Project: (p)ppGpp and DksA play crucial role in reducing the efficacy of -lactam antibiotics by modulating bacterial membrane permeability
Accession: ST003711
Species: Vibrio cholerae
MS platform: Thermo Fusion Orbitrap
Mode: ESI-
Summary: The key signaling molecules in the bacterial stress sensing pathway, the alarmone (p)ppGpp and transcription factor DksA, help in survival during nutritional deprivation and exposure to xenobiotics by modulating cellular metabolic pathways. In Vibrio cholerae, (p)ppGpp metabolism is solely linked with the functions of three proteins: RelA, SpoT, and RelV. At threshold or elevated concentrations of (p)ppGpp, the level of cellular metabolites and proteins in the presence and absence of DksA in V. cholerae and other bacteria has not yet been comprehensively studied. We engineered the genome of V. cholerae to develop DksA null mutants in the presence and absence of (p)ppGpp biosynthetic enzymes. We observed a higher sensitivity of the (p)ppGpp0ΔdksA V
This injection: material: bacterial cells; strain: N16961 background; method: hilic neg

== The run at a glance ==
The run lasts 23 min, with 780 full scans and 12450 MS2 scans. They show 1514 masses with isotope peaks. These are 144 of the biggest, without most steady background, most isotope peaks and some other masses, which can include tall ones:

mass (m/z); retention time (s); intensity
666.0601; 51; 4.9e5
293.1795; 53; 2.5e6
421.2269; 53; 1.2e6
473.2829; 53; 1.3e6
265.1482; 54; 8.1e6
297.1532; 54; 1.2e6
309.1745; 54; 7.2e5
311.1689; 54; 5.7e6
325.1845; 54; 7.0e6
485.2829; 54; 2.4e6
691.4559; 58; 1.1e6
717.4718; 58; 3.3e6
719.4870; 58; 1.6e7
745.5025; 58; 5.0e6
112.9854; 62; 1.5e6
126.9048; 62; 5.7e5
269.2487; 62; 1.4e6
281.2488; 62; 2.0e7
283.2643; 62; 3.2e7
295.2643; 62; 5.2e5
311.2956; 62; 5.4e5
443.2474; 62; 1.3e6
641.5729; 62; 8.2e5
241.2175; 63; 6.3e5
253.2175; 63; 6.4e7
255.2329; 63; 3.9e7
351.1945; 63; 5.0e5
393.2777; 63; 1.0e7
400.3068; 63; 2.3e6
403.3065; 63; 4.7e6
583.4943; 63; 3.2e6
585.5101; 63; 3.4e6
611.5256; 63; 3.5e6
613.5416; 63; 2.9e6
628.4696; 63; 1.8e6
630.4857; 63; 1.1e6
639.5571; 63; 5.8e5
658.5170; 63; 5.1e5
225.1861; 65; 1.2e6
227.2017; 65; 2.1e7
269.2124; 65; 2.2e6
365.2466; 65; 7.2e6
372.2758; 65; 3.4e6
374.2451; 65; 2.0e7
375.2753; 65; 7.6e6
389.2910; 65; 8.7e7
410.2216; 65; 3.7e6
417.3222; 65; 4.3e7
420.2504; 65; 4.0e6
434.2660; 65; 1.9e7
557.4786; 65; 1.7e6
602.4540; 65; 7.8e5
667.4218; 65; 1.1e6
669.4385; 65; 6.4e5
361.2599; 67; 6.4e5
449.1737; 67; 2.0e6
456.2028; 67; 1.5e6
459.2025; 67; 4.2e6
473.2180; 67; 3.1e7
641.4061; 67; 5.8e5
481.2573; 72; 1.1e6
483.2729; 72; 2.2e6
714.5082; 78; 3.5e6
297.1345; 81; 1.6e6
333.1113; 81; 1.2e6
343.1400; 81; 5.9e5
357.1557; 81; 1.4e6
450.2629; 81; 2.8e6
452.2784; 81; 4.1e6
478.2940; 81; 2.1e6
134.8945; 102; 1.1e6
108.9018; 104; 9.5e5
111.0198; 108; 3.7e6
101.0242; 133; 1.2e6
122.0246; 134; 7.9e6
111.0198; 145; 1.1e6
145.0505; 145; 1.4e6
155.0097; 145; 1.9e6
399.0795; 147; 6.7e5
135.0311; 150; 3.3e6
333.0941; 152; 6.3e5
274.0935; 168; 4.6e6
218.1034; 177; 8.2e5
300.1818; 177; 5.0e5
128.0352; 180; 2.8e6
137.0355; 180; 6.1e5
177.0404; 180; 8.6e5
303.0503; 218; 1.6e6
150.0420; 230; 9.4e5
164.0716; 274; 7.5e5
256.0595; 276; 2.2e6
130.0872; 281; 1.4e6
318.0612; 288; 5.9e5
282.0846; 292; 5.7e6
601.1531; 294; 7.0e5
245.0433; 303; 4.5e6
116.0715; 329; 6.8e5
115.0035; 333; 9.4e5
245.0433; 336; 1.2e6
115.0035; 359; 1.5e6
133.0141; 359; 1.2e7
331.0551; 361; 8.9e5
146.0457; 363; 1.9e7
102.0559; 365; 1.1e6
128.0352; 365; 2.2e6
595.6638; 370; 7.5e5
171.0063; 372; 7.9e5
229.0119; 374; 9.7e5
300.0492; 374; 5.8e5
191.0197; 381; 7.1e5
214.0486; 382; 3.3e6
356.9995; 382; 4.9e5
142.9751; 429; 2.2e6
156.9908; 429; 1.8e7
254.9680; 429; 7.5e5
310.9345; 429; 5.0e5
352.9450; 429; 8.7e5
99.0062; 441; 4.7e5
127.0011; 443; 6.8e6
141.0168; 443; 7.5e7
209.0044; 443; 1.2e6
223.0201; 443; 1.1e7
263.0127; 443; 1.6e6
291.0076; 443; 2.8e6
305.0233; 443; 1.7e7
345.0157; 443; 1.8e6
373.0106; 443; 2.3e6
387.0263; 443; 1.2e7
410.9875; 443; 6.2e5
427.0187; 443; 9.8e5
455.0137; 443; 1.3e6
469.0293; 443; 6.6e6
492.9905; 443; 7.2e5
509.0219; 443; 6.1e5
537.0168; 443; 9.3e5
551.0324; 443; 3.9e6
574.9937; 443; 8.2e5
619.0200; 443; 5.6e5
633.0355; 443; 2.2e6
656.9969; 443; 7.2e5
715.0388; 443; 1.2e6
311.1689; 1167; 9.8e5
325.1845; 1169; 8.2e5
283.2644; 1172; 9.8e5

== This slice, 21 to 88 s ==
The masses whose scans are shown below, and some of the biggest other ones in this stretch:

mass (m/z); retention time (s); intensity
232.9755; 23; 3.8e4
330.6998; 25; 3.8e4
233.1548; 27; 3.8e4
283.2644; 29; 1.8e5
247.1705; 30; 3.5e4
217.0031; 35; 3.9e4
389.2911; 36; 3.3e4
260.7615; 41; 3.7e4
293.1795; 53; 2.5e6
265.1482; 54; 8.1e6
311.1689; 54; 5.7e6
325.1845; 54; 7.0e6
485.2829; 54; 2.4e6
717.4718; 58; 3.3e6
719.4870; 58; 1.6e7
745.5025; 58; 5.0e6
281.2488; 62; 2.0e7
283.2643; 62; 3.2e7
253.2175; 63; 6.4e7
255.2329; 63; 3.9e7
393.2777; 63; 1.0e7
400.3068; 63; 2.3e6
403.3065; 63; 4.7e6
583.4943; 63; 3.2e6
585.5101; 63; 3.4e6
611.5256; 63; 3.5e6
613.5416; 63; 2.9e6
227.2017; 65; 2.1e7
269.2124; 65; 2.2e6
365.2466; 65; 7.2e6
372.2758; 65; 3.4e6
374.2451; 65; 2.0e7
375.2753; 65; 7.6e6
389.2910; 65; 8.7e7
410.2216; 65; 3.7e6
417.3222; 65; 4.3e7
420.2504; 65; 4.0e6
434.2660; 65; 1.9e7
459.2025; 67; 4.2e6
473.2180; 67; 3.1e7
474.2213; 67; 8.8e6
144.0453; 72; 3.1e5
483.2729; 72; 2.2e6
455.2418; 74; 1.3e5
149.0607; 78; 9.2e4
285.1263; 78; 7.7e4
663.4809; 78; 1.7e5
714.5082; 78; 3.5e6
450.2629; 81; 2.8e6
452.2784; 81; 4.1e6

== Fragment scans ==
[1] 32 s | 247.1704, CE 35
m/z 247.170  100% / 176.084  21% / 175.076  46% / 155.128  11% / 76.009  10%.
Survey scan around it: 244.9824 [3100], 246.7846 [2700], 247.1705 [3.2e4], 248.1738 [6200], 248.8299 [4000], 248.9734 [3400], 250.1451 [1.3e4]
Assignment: Likely formula C16H24O2 ([M-H]-, ion C16H23O2-). Confidence 0.72.
Ranked candidates for C16H24O2 [M-H]-:
- 2,5-bis(2-methylbutan-2-yl)cyclohexa-2,5-diene-1,4-dione, CCC(C)(C)C1=CC(=O)C(C(C)(C)CC)=CC1=O (0.18)
- Cc1cc(C(C)(C)CC(C)(C)C)cc(C=O)c1O (0.07)
- not listed (0.75)

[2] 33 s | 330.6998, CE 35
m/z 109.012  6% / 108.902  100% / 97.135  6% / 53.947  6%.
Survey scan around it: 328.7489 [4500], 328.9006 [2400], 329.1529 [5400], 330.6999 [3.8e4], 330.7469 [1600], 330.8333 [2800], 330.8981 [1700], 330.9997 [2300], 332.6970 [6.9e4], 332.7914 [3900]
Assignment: Likely inorganic or metal-containing ion. Confidence 0.65.

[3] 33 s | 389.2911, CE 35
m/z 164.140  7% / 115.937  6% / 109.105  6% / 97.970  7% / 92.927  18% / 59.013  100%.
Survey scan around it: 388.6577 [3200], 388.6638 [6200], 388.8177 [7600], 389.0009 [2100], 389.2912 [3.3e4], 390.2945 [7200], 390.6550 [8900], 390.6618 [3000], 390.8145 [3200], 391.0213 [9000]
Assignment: Best ion formula, uncertain: C21H41O6-. Confidence 0.88.

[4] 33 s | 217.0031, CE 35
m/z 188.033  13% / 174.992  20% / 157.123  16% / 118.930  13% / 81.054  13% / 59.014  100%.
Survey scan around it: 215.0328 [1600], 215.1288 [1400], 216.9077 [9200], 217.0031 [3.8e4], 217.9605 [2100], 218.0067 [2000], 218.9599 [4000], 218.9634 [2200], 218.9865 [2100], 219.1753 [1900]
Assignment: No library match. Candidate ion formulas, none certain: C4H11O6P2- 0.21. Mass differences fit C2H2O to 174.992.

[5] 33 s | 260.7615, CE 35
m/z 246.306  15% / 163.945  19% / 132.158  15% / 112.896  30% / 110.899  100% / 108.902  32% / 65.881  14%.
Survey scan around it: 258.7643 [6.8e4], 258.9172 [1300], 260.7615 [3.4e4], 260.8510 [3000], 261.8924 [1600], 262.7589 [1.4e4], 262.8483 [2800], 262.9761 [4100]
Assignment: Likely inorganic or metal-containing ion. A better scan would help confirm this. Confidence 0.78.

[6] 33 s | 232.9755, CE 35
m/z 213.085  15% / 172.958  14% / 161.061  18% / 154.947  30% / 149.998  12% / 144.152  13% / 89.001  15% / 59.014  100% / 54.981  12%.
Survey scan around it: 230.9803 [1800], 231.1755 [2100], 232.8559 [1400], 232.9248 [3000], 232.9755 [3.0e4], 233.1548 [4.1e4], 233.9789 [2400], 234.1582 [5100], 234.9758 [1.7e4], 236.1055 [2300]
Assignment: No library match. Candidate ion formulas, none certain: C7H5O7S- 0.38. The spectrum may be mixed.

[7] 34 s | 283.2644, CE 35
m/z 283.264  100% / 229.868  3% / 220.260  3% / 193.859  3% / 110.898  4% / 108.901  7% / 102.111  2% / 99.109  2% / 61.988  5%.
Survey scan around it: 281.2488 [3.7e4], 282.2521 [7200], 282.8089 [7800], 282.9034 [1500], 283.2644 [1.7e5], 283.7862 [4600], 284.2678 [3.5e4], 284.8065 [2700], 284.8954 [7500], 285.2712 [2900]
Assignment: Best ion formula, uncertain: C18H35O2-.

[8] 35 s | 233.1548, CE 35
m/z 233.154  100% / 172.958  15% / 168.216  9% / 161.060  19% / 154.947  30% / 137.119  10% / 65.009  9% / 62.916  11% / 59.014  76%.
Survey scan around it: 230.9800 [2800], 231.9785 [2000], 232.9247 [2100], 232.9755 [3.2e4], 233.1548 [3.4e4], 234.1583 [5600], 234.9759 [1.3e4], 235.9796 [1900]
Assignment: Ion formula C15H21O2-; adduct and structure open. A better scan would help confirm this. Confidence 0.98. The spectrum may be mixed.

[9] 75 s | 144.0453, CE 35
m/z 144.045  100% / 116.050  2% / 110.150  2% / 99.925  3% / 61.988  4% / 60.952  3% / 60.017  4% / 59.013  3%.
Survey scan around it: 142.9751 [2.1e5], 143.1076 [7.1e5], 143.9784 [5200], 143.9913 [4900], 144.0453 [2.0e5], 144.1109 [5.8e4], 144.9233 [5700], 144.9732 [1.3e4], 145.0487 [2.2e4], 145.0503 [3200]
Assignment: Best ion formula, uncertain: C9H6NO-. A better scan would help confirm this.

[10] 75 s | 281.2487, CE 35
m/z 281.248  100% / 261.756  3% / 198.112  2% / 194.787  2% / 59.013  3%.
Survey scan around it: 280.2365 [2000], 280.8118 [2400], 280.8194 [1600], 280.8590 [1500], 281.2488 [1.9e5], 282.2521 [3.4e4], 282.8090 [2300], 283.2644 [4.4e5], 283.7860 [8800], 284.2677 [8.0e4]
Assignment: Ion formula C18H33O2-; adduct and structure open. May be an in-source fragment.

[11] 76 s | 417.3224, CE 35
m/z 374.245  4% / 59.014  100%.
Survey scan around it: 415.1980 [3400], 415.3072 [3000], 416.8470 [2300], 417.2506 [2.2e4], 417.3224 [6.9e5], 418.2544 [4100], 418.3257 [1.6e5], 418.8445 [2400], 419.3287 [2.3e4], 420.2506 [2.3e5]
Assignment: Ion formula C23H45O6-; adduct and structure open. Confidence 0.98.

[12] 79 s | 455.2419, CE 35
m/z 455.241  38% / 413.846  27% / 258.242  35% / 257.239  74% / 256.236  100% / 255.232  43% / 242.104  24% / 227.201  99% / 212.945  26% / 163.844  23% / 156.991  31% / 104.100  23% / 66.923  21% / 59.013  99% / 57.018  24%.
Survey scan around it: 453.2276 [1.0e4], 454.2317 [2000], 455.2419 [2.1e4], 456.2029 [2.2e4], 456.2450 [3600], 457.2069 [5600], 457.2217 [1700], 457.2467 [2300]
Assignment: Ion formula C20H40O9P-; adduct and structure open. Confidence 0.98. Likely class: Glycerophospholipids. A better scan would help confirm this.

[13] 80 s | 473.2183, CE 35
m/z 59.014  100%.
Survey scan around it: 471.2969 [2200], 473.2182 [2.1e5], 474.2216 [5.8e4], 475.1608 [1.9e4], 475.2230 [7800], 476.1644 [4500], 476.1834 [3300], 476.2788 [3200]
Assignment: Best ion formula, uncertain: C26H33O8-. Confidence 0.66.

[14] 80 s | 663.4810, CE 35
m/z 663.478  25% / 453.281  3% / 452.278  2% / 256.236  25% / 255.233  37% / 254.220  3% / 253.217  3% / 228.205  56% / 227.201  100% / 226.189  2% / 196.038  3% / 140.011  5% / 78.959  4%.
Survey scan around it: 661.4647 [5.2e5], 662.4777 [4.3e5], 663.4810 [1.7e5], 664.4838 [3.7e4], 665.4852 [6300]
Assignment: Lipid PE 30:0 (C35H70NO8P, [M-H]-); chains and positions are not fixed. The selected precursor is its M+1 isotope peak. Confidence 0.92.

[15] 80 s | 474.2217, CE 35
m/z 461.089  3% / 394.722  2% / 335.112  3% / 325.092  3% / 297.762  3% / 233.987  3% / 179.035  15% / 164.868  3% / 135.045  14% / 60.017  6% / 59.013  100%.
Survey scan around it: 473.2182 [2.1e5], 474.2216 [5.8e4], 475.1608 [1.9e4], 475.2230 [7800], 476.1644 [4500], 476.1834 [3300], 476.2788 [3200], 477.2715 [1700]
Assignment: Best ion formula, uncertain: C26H33O8-. The selected precursor is its M+1 isotope peak. Confidence 0.71.

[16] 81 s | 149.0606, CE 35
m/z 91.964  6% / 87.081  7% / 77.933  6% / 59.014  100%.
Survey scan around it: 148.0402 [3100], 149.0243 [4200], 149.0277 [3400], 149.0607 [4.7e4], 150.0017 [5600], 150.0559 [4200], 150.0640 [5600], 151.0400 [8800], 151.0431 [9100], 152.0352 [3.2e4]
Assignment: Likely formula C9H10O2 ([M-H]-, ion C9H9O2-). Confidence 0.83.

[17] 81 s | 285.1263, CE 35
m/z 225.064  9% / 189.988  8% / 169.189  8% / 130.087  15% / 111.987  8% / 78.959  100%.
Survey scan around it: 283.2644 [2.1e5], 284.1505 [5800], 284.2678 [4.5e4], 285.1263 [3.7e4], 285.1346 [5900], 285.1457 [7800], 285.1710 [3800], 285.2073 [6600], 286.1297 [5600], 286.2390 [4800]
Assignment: Likely formula C14H23O4P ([M-H]-, ion C14H22O4P-). A better scan would help confirm this. Confidence 0.72.

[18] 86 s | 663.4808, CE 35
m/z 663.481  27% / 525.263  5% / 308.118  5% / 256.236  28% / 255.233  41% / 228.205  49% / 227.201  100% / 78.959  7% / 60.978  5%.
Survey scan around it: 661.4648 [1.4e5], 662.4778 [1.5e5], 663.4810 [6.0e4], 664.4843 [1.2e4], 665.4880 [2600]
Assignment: Lipid PE 30:0 (C35H70NO8P, [M-H]-); chains and positions are not fixed. The selected precursor is its M+1 isotope peak. Confidence 0.92.

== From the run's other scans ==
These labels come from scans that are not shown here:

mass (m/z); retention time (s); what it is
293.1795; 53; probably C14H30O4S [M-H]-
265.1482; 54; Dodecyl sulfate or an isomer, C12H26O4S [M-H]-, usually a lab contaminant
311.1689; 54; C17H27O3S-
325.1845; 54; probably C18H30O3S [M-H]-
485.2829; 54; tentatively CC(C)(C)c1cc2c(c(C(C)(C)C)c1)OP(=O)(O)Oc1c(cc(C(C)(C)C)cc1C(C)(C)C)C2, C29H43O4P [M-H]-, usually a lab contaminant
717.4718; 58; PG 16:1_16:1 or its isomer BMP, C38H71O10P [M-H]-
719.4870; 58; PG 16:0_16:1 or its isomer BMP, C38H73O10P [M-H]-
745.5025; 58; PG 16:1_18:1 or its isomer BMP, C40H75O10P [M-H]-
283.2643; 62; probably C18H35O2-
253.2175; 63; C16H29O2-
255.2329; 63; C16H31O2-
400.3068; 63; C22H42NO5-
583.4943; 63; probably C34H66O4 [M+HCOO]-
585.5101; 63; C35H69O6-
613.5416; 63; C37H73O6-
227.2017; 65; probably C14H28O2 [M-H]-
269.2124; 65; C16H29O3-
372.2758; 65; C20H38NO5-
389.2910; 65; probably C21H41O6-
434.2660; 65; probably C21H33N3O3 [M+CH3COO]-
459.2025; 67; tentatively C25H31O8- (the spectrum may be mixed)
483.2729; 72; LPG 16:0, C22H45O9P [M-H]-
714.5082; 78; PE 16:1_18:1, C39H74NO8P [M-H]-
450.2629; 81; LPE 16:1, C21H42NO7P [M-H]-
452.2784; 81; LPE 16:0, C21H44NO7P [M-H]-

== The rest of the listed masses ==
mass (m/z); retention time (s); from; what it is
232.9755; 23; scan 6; unknown
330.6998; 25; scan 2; probably an inorganic or metal-containing ion
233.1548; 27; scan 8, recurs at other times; probably C15H21O2- (the spectrum may be mixed) (perhaps background, or a peak's tail)
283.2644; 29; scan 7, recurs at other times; tentatively C18H35O2- (perhaps background, or a peak's tail)
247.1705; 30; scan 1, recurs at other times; probably C16H24O2 [M-H]- (perhaps background, or a peak's tail)
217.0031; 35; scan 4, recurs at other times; unknown (perhaps background, or a peak's tail)
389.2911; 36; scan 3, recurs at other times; tentatively C21H41O6- (perhaps background, or a peak's tail)
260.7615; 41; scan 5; probably an inorganic or metal-containing ion
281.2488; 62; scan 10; probably C18H33O2-
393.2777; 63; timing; probably [M+Cl]- of the molecule that gives 417.3222 (C21H42O4)
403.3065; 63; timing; probably [M+HCOO]- of the molecule that gives 417.3222 (C21H42O4)
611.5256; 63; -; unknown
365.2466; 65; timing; probably [M+Cl]- of the molecule that gives 389.2910 (C19H38O4)
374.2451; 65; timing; probably [M-H]- of the molecule that gives 434.2660 (C21H33N3O3)
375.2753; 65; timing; probably [M+HCOO]- of the molecule that gives 389.2910 (C19H38O4)
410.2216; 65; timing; probably [M+Cl]- of the molecule that gives 434.2660 (C21H33N3O3)
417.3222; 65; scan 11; C23H45O6-, which with 403.3065 and 393.2777 fits [M+CH3COO]- of C21H42O4
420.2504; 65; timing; probably [M+HCOO]- of the molecule that gives 434.2660 (C21H33N3O3)
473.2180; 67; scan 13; tentatively C26H33O8-
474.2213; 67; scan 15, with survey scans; probably an isotope peak of 473.2180
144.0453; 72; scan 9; tentatively C9H6NO-
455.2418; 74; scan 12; probably C20H40O9P-
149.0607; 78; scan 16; probably C9H10O2 [M-H]-
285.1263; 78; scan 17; probably C14H23O4P [M-H]-
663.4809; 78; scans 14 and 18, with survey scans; probably an isotope peak of 662.4778

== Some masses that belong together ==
- At 65 s, 4 masses probably come from one molecule, C21H33N3O3: 434.2660 [M+CH3COO]-, 374.2451 [M-H]-, 420.2504 [M+HCOO]- and 410.2216 [M+Cl]-.
- At 65 s, 3 masses probably come from one molecule, C21H42O4: 417.3222 [M+CH3COO]-, 403.3065 [M+HCOO]- and 393.2777 [M+Cl]-.
- At 65 s, 3 masses probably come from one molecule, C19H38O4: 389.2910 [M+CH3COO]-, 375.2753 [M+HCOO]- and 365.2466 [M+Cl]-.